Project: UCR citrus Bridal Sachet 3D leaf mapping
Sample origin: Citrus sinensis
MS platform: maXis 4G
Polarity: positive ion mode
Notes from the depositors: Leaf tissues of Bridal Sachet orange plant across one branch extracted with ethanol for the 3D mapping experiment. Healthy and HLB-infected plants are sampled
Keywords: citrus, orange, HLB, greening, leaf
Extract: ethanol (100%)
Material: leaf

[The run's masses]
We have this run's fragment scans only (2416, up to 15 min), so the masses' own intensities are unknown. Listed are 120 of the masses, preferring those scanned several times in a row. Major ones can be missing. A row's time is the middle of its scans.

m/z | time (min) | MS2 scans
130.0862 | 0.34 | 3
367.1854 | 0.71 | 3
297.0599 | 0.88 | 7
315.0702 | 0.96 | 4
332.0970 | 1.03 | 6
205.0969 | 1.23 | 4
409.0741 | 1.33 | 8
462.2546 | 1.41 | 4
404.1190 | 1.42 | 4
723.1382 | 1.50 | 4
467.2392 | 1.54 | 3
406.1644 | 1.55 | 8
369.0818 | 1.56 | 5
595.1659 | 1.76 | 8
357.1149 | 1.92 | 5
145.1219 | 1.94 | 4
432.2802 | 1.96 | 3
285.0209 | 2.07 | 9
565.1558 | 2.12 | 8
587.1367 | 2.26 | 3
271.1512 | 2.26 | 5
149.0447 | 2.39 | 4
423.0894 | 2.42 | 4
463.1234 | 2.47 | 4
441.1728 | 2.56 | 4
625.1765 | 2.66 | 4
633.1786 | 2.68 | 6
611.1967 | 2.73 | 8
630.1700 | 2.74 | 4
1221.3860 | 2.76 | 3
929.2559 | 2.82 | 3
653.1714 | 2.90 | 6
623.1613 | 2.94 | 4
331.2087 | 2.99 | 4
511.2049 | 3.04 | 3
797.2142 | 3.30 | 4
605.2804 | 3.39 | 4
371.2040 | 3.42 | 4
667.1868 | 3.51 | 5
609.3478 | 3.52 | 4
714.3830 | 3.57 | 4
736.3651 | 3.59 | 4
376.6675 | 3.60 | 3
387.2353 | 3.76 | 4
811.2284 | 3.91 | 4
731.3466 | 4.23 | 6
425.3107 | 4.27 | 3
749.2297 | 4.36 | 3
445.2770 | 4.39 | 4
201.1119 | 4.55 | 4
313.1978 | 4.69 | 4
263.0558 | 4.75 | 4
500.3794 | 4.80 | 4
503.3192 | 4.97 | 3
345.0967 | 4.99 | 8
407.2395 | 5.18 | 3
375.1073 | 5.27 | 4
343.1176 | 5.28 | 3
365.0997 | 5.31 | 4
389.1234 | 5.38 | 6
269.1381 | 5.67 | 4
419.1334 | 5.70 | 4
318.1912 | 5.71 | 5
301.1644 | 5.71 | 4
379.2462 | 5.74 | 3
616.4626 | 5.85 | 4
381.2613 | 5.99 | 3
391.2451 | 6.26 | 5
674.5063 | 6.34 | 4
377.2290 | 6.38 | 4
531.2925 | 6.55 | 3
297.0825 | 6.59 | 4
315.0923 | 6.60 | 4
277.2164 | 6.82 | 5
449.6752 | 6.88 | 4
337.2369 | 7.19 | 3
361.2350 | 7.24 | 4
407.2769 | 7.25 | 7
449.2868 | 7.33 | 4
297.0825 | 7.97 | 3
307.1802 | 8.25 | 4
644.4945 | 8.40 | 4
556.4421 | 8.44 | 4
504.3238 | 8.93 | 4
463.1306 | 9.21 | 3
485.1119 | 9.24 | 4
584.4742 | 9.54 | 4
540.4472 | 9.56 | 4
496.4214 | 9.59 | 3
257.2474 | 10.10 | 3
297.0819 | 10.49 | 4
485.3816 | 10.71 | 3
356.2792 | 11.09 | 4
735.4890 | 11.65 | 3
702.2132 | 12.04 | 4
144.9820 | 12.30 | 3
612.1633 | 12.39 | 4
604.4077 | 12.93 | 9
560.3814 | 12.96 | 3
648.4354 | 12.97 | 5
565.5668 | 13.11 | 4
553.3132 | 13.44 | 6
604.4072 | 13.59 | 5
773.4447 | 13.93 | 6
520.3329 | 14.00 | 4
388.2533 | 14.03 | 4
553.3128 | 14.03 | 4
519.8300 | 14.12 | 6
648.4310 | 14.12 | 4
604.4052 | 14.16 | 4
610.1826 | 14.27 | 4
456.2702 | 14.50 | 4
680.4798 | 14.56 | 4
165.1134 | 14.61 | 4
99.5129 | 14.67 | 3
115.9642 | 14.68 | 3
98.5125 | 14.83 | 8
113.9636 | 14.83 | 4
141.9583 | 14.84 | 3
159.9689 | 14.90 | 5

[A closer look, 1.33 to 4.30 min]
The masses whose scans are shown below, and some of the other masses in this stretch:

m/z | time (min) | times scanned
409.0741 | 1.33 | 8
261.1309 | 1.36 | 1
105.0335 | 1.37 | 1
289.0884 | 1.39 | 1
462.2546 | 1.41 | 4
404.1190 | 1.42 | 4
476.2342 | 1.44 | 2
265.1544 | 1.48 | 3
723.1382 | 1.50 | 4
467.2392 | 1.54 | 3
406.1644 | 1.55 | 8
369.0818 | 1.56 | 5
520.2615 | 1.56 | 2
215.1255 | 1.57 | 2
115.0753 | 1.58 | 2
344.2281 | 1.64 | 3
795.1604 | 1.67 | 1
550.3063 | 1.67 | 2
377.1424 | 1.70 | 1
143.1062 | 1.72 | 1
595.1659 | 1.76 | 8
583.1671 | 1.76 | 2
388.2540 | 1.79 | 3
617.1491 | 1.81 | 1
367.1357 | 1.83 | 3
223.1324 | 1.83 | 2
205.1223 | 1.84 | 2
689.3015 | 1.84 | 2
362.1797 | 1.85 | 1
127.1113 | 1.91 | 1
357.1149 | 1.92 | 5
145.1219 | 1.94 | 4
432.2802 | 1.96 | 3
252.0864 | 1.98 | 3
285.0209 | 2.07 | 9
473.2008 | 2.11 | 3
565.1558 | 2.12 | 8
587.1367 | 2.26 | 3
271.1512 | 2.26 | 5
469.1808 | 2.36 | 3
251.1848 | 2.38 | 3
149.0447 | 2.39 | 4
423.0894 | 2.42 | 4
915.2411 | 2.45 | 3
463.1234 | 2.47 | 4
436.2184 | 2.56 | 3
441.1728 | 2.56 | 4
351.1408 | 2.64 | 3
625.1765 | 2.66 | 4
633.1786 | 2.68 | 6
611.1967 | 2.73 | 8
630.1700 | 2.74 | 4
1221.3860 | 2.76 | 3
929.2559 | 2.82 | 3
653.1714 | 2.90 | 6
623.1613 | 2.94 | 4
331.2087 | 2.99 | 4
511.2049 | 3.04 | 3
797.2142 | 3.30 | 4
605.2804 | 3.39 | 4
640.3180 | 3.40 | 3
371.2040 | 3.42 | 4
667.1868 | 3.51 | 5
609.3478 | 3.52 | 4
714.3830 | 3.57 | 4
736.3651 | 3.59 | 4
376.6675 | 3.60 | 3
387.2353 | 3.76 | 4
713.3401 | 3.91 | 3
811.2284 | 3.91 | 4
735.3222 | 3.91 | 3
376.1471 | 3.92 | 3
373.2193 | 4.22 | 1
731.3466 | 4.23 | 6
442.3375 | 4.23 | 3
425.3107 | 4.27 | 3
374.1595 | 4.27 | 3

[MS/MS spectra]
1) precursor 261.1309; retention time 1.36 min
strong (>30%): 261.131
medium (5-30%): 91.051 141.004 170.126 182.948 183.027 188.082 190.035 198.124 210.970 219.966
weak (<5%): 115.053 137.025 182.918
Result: Tentative composition C10H22NaO6+. This ion alone may not settle the call.

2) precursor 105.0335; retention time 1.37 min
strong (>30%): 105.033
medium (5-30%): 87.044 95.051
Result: Tentative composition C7H5O+. May be an in-source fragment.

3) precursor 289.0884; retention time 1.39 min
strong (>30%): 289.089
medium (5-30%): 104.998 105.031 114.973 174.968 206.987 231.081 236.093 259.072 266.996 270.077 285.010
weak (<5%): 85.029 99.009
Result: By mass alone: 99.009 C4H3O3+, 85.029 C4H5O2+.

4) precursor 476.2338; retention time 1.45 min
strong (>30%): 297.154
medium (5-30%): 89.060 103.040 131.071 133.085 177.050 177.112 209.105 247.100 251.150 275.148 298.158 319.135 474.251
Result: Tentative composition C18H38NO13+. Estimated probability 0.71.
Structure candidates for C18H34O13 [M+NH4]+, most likely first: O=C(O)COCCOCCOCCOCCOCCOC1OC(CO)C(O)C(O)C1O (in silico), p=0.12; other, p=0.88
Peak formulas, by exact mass: 89.060: C4H9O2+; 103.040: C4H7O3+; 131.071: C6H11O3+; 133.085: C6H13O3+; 177.112: C8H17O4+; 297.154: C12H25O8+

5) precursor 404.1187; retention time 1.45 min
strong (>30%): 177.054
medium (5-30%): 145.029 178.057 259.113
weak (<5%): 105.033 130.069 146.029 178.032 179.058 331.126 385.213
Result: [M+NH4]+ of C16H18O11, probably O-Feruloylgalactaric acid, COc1cc(C=CC(=O)OC(C(=O)O)C(O)C(O)C(O)C(=O)O)ccc1O. Estimated probability 0.78.
Structure candidates for C16H18O11 [M+NH4]+, most likely first: O-Feruloylgalactaric acid, COc1cc(C=CC(=O)OC(C(=O)O)C(O)C(O)C(O)C(=O)O)ccc1O, p=0.78; other, p=0.22
Peak formulas, by exact mass: 145.029: C9H5O2+; 177.054: C10H9O3+ feruloyl acylium

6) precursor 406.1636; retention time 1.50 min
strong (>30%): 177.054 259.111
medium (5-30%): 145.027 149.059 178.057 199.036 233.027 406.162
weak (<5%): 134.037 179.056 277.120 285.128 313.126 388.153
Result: Composition C24H24NO5+; not identified further. This scan alone may not settle the call. Estimated probability 0.91.
Peak formulas, by exact mass: 145.027: C9H5O2+; 149.059: C9H9O2+; 177.054: C10H9O3+; 199.036: C12H7O3+; 259.111: C19H15O+; 406.162: C24H24NO5+ (precursor)

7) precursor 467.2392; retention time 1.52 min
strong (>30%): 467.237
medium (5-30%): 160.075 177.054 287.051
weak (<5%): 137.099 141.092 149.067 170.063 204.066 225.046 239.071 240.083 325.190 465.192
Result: By mass alone: 141.092 C8H13O2+.

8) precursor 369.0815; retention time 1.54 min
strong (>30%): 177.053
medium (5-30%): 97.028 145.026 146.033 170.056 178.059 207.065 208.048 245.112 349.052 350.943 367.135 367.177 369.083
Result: Tentative composition C16H17O10+. This scan alone may not settle the call. Estimated probability 0.78.
Peak formulas, by exact mass: 97.028: C5H5O2+; 145.026: C9H5O2+; 177.053: C10H9O3+; 207.065: C11H11O4+; 369.083: C16H17O10+ (precursor)

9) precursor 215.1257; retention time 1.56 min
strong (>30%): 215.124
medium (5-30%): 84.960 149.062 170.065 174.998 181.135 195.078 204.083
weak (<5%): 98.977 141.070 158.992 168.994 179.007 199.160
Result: Composition C9H20NaO4+; not identified further. This ion alone may not settle the call.

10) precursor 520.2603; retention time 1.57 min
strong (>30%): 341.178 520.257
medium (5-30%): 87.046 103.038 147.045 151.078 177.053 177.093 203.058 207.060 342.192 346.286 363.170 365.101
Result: Tentative composition C20H42NO14+. This scan alone may not settle the call. Estimated probability 0.73.
Peak formulas, by exact mass: 103.038: C4H7O3+; 177.053: C10H9O3+; 341.178: C14H29O9+; 342.192: C17H28NO6+; 520.257: C20H42NO14+ (precursor)

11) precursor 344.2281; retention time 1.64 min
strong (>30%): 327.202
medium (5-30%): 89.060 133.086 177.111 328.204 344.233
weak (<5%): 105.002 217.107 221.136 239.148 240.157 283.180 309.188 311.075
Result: [M+NH4]+ of C14H30O8, probably heptaethylene glycol, OCCOCCOCCOCCOCCOCCOCCO. Estimated probability 0.84. Class: Organooxygen compounds.
Structure candidates for C14H30O8 [M+NH4]+, most likely first: heptaethylene glycol, OCCOCCOCCOCCOCCOCCOCCO, p=0.84; other, p=0.16
Peak formulas, by exact mass: 89.060: C4H9O2+ (piece *CCOCCO); 133.086: C6H13O3+ (piece *CCOCCOCCO); 177.111: C8H17O4+ (piece *CCOCCOCCOCCO); 327.202: C14H31O8+

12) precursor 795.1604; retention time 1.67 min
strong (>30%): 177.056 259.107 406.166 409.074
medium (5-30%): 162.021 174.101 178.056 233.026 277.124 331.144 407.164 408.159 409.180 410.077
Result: [2M+Na]+ of C16H18O11, probably O-Feruloylgalactaric acid, COc1cc(C=CC(=O)OC(C(=O)O)C(O)C(O)C(O)C(=O)O)ccc1O. Estimated probability 0.79. Class: Organooxygen compounds. This ion alone may not settle the call.
Peak formulas, by exact mass: 177.056: C10H9O3+ feruloyl acylium; 233.026: C6H10NaO8+; 259.107: C17H16NaO+

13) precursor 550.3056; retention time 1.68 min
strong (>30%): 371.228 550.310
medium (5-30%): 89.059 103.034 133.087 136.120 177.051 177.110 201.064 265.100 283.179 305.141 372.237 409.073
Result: Ion C22H48NO14+, likely [M+NH4]+ of C22H44O14; structure open. Estimated probability 0.88. Class: Organooxygen compounds. This scan alone may not settle the call.
Structure candidates for C22H44O14 [M+NH4]+, most likely first: OCCOCCOCCOCCOCCOCCOCCOCCOC1OC(CO)C(O)C(O)C1O (in silico), p=0.16; other, p=0.84
Peak formulas, by exact mass: 89.059: C4H9O2+; 133.087: C6H13O3+; 177.110: C8H17O4+; 265.100: C21H13+; 371.228: C16H35O9+; 372.237: C19H34NO6+; 550.310: C22H48NO14+ (precursor)

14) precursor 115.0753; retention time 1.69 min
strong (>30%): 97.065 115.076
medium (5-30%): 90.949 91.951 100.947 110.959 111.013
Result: Ion C6H11O2+, likely [M+H]+ of C6H10O2; structure open. Estimated probability 0.89.
Structure candidates for C6H10O2 [M+H]+, most likely first: Caprolactone, O=C1CCCCCO1, p=0.30; 5-Hexanolide, CC1CCCC(=O)O1, p=0.04; Hexane-2,5-dione, CC(=O)CCC(C)=O, p=0.04; Gamma-Caprolactone, CCC1CCC(=O)O1, p=0.03; other, p=0.59
Peak formulas, by exact mass: 97.065: C6H9O+; 115.076: C6H11O2+ (precursor)

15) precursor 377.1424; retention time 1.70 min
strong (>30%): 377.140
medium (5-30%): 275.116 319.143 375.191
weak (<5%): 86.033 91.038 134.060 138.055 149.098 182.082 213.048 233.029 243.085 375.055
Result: By mass alone: 91.038 C3H7O3+.

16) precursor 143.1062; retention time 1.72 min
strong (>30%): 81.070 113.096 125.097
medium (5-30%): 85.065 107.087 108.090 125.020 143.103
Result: Composition C8H15O2+; not identified further. This scan alone may not settle the call.

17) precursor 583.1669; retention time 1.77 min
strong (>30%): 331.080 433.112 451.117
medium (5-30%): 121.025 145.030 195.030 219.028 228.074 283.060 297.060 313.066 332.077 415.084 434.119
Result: Tentative composition C26H31O15+. Estimated probability 0.83.
Peak formulas, by exact mass: 219.028: C11H7O5+; 283.060: C16H11O5+; 297.060: C13H13O8+; 331.080: C17H15O7+; 415.084: C17H19O12+; 433.112: C21H21O10+

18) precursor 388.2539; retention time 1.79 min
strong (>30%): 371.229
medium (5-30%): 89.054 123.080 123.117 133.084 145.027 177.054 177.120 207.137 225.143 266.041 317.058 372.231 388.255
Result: [M+NH4]+ of C16H34O9, probably Octaethylene glycol, OCCOCCOCCOCCOCCOCCOCCOCCO. This scan alone may not settle the call. Estimated probability 0.85.
Structure candidates for C16H34O9 [M+NH4]+, most likely first: Octaethylene glycol, OCCOCCOCCOCCOCCOCCOCCOCCO, p=0.85; other, p=0.15
Peak formulas, by exact mass: 123.080: C8H11O+; 123.117: C9H15+; 133.084: C6H13O3+ (piece *CCOCCOCCO); 145.027: C9H5O2+; 177.054: C10H9O3+; 207.137: C13H19O2+; 371.229: C16H35O9+; 388.255: C16H38NO9+ (precursor)

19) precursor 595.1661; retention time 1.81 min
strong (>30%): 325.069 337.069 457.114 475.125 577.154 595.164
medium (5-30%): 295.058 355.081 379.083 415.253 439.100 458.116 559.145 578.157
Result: Neutral formula C27H30O15 ([M+H]+); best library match Vicenin 2, SMILES O=c1cc(-c2ccc(O)cc2)oc2c(C3OC(CO)C(O)C(O)C3O)c(O)c(C3OC(CO)C(O)C(O)C3O)c(O)c12.
Peak formulas, by exact mass: 295.058: C17H11O5+; 325.069: C18H13O6+; 337.069: C19H13O6+; 355.081: C19H15O7+; 379.083: C14H19O12+; 475.125: C23H23O11+; 559.145: C27H27O13+; 577.154: C27H29O14+; 595.164: C27H31O15+ (precursor)

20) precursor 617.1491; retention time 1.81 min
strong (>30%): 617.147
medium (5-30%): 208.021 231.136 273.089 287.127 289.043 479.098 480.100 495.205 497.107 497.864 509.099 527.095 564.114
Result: Appears at about the same time as scan 19, and together they fit one molecule, C27H30O15, as [M+H]+ there and [M+Na]+ here. [M+Na]+ of C27H30O15; a weak lead is Vicenin 2, O=c1cc(-c2ccc(O)cc2)oc2c(C3OC(CO)C(O)C(O)C3O)c(O)c(C3OC(CO)C(O)C(O)C3O)c(O)c12 or something close to it. This scan alone may not settle the call. Estimated probability 0.52.
Structure candidates for C27H30O15 [M+Na]+, most likely first: Vicenin 2, O=c1cc(-c2ccc(O)cc2)oc2c(C3OC(CO)C(O)C(O)C3O)c(O)c(C3OC(CO)C(O)C(O)C3O)c(O)c12, p=0.25; O=c1c(-c2ccc(O)cc2)coc2c(C3OC(CO)C(O)C(O)C3O)c(O)c(C3OC(CO)C(O)C(O)C3O)c(O)c12, p=0.07; other, p=0.68
Peak formulas, by exact mass: 287.127: C17H19O4+; 509.099: C24H22NaO11+; 617.147: C27H30NaO15+ (precursor)

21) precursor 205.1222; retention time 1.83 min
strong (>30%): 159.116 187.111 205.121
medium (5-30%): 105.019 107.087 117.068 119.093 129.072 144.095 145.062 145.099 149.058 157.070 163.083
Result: Ion C13H17O2+, likely [M+H]+ of C13H16O2; structure open. Estimated probability 0.76.
Structure candidates for C13H16O2 [M+H]+, most likely first: 3-pentyl-3H-2-benzofuran-1-one, CCCCCC1OC(=O)c2ccccc21, p=0.14; 1-butyl-1,4-dihydroisochromen-3-one, CCCCC1OC(=O)Cc2ccccc21, p=0.05; other, p=0.81
Peak formulas, by exact mass: 107.087: C8H11+; 117.068: C9H9+; 149.058: C9H9O2+; 159.116: C12H15+; 187.111: C13H15O+; 205.121: C13H17O2+ (precursor)

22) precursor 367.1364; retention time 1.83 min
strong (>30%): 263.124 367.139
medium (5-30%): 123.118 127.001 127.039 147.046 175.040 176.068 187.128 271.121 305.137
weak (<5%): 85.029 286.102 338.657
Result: Tentative composition C16H24NaO8+. This scan alone may not settle the call. Estimated probability 0.73.
Peak formulas, by exact mass: 85.029: C4H5O2+; 127.039: C6H7O3+; 305.137: C15H22NaO5+; 367.139: C16H24NaO8+ (precursor)

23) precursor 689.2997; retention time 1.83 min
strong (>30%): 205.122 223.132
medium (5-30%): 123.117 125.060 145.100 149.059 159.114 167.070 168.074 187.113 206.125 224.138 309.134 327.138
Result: Tentative composition C32H49O16+. Estimated probability 0.62.
Peak formulas, by exact mass: 123.117: C9H15+; 125.060: C7H9O2+; 145.100: C11H13+; 149.059: C9H9O2+; 167.070: C9H11O3+; 205.122: C13H17O2+; 223.132: C13H19O3+; 309.134: C16H21O6+; 327.138: C23H19O2+

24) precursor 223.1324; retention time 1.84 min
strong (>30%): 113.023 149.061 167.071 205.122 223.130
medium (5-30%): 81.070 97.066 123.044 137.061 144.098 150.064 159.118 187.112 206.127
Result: Composition C13H19O3+; not identified further. Estimated probability 1.00.
Peak formulas, by exact mass: 81.070: C6H9+; 97.066: C6H9O+; 113.023: C5H5O3+; 123.044: C7H7O2+; 167.071: C9H11O3+; 187.112: C13H15O+; 205.122: C13H17O2+; 223.130: C13H19O3+ (precursor)

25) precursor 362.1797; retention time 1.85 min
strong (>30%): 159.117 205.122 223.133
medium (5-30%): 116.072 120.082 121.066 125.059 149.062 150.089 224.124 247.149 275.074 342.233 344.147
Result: Ion C16H28NO8+, likely [M+NH4]+ of C16H24O8; structure open. This scan alone may not settle the call. Estimated probability 0.81.
Peak formulas, by exact mass: 121.066: C8H9O+; 125.059: C7H9O2+; 159.117: C12H15+; 205.122: C13H17O2+; 223.133: C13H19O3+; 275.074: C11H15O8+

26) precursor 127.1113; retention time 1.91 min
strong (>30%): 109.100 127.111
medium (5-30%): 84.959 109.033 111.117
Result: Composition C8H15O+; not identified further. This scan alone may not settle the call. Estimated probability 0.97.
Peak formulas, by exact mass: 109.100: C8H13+; 127.111: C8H15O+ (precursor)

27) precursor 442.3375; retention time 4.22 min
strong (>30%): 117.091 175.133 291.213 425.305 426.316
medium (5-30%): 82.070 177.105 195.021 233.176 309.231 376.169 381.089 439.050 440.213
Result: Tentative composition C21H48NO8+.

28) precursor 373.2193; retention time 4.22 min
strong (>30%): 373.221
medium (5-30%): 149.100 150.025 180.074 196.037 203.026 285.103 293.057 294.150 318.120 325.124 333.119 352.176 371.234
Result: Unassigned.

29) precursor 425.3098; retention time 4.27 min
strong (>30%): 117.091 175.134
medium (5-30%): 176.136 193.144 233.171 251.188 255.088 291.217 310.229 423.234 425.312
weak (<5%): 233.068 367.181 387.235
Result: [M+H]+ of C21H44O8, probably PPG (7), CC(O)COC(C)COC(C)COC(C)COC(C)COC(C)COC(C)CO. Estimated probability 0.83.
Structure candidates for C21H44O8 [M+H]+, most likely first: PPG (7), CC(O)COC(C)COC(C)COC(C)COC(C)COC(C)COC(C)CO, p=0.83; CC(O)COCC(C)OCC(C)OCC(C)OCC(C)OCC(C)OCC(C)O, p=0.03; other, p=0.14
Peak formulas, by exact mass: 117.091: C6H13O2+; 193.144: C9H21O4+; 291.217: C15H31O5+; 425.312: C21H45O8+ (precursor)

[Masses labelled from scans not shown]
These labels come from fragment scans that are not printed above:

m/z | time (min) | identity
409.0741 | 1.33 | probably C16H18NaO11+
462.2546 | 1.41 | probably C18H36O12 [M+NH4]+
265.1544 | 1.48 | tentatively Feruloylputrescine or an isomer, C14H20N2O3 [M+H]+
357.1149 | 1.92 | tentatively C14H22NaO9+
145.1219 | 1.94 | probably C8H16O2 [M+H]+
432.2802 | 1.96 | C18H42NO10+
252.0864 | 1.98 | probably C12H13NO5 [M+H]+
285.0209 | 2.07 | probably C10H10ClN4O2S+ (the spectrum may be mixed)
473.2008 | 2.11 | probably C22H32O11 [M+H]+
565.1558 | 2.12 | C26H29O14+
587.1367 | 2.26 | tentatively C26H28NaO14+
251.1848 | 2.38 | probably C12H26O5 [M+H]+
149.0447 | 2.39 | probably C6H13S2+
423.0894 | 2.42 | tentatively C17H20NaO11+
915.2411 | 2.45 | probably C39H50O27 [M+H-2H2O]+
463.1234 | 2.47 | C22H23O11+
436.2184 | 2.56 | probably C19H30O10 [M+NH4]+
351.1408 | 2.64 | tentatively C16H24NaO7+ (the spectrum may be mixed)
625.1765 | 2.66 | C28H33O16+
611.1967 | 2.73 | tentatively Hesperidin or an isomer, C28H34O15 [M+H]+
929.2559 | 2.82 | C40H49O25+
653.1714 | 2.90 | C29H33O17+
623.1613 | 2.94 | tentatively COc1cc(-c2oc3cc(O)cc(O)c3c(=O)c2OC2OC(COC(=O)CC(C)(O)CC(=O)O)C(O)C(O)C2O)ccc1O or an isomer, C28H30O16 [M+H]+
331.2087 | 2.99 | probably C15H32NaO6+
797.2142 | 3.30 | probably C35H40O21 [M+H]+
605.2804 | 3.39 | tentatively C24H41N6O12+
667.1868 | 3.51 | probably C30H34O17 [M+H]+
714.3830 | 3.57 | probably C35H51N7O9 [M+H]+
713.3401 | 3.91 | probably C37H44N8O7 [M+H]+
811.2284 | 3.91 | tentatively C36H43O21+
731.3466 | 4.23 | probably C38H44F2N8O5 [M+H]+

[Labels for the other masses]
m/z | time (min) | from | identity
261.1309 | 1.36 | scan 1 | tentatively C10H22NaO6+
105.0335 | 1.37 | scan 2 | tentatively C7H5O+
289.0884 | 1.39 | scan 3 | no label
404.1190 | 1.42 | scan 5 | likely O-Feruloylgalactaric acid, C16H18O11 [M+NH4]+
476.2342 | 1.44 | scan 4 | tentatively C18H38NO13+
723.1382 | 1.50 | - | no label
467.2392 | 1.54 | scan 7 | no label
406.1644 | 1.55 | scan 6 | probably C24H24NO5+
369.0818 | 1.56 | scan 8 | tentatively C16H17O10+
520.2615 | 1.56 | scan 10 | tentatively C20H42NO14+
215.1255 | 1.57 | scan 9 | probably C9H20NaO4+
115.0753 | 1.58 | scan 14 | probably C6H10O2 [M+H]+
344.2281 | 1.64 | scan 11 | likely heptaethylene glycol, C14H30O8 [M+NH4]+, usually a lab contaminant
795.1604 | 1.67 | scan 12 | likely O-Feruloylgalactaric acid, C16H18O11 [2M+Na]+
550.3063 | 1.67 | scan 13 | probably C22H44O14 [M+NH4]+
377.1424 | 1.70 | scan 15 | no label
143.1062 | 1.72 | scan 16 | probably C8H15O2+
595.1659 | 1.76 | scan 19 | putatively Vicenin 2, C27H30O15 [M+H]+
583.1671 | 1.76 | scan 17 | tentatively C26H31O15+
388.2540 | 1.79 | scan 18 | likely Octaethylene glycol, C16H34O9 [M+NH4]+, usually a lab contaminant
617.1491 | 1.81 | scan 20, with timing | probably [M+Na]+ of the molecule that gives 595.1659 (putatively Vicenin 2)
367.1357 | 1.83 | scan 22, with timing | probably [M+Na]+ of the molecule that gives 362.1797 (C16H24O8)
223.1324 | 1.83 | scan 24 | C13H19O3+
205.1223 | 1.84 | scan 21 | probably C13H16O2 [M+H]+
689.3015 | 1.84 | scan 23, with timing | probably [2M+H]+ of the molecule that gives 362.1797 (C16H24O8)
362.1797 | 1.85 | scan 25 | probably C16H24O8 [M+NH4]+
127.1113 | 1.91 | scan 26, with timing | probably [M+H-H2O]+ of the molecule that gives 145.1219 (C8H16O2)
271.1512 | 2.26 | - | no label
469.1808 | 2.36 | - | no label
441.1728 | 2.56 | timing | probably [M+Na]+ of the molecule that gives 436.2184 (C19H30O10)
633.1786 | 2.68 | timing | probably [M+Na]+ of the molecule that gives 611.1967 (tentatively Hesperidin or an isomer)
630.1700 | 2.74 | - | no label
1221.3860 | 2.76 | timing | probably [2M+H]+ of the molecule that gives 611.1967 (tentatively Hesperidin or an isomer)
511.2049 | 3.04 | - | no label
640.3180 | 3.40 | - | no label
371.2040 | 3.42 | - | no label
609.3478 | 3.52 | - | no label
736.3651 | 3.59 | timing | probably [M+Na]+ of the molecule that gives 714.3830 (C35H51N7O9)
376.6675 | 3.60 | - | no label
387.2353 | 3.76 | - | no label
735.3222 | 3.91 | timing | probably [M+Na]+ of the molecule that gives 713.3401 (C37H44N8O7)
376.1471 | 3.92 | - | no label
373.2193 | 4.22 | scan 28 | no label
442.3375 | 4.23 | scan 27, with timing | probably [M+NH4]+ of the molecule that gives 425.3107 (likely PPG (7)), usually a lab contaminant
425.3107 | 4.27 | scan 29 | likely PPG (7), C21H44O8 [M+H]+, usually a lab contaminant
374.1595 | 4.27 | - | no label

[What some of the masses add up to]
- At 1.76 min, 2 masses probably come from one molecule, putatively Vicenin 2 (C27H30O15): 595.1659 [M+H]+ and 617.1491 [M+Na]+.
- At 1.85 min, 3 masses probably come from one molecule, C16H24O8: 362.1797 [M+NH4]+, 367.1357 [M+Na]+ and 689.3015 [2M+H]+.
- At 1.94 min, 2 masses probably come from one molecule, C8H16O2: 145.1219 [M+H]+ and 127.1113 [M+H-H2O]+.
- At 2.56 min, 2 masses probably come from one molecule, C19H30O10: 436.2184 [M+NH4]+ and 441.1728 [M+Na]+.
- At 2.73 min, 3 masses probably come from one molecule, tentatively Hesperidin or an isomer (C28H34O15): 611.1967 [M+H]+, 633.1786 [M+Na]+ and 1221.3860 [2M+H]+.
- At 3.57 min, 2 masses probably come from one molecule, C35H51N7O9: 714.3830 [M+H]+ and 736.3651 [M+Na]+.
- At 3.91 min, 2 masses probably come from one molecule, C37H44N8O7: 713.3401 [M+H]+ and 735.3222 [M+Na]+.
- At 4.27 min, 2 masses probably come from one molecule, likely PPG (7) (C21H44O8), usually a lab contaminant: 425.3107 [M+H]+ and 442.3375 [M+NH4]+.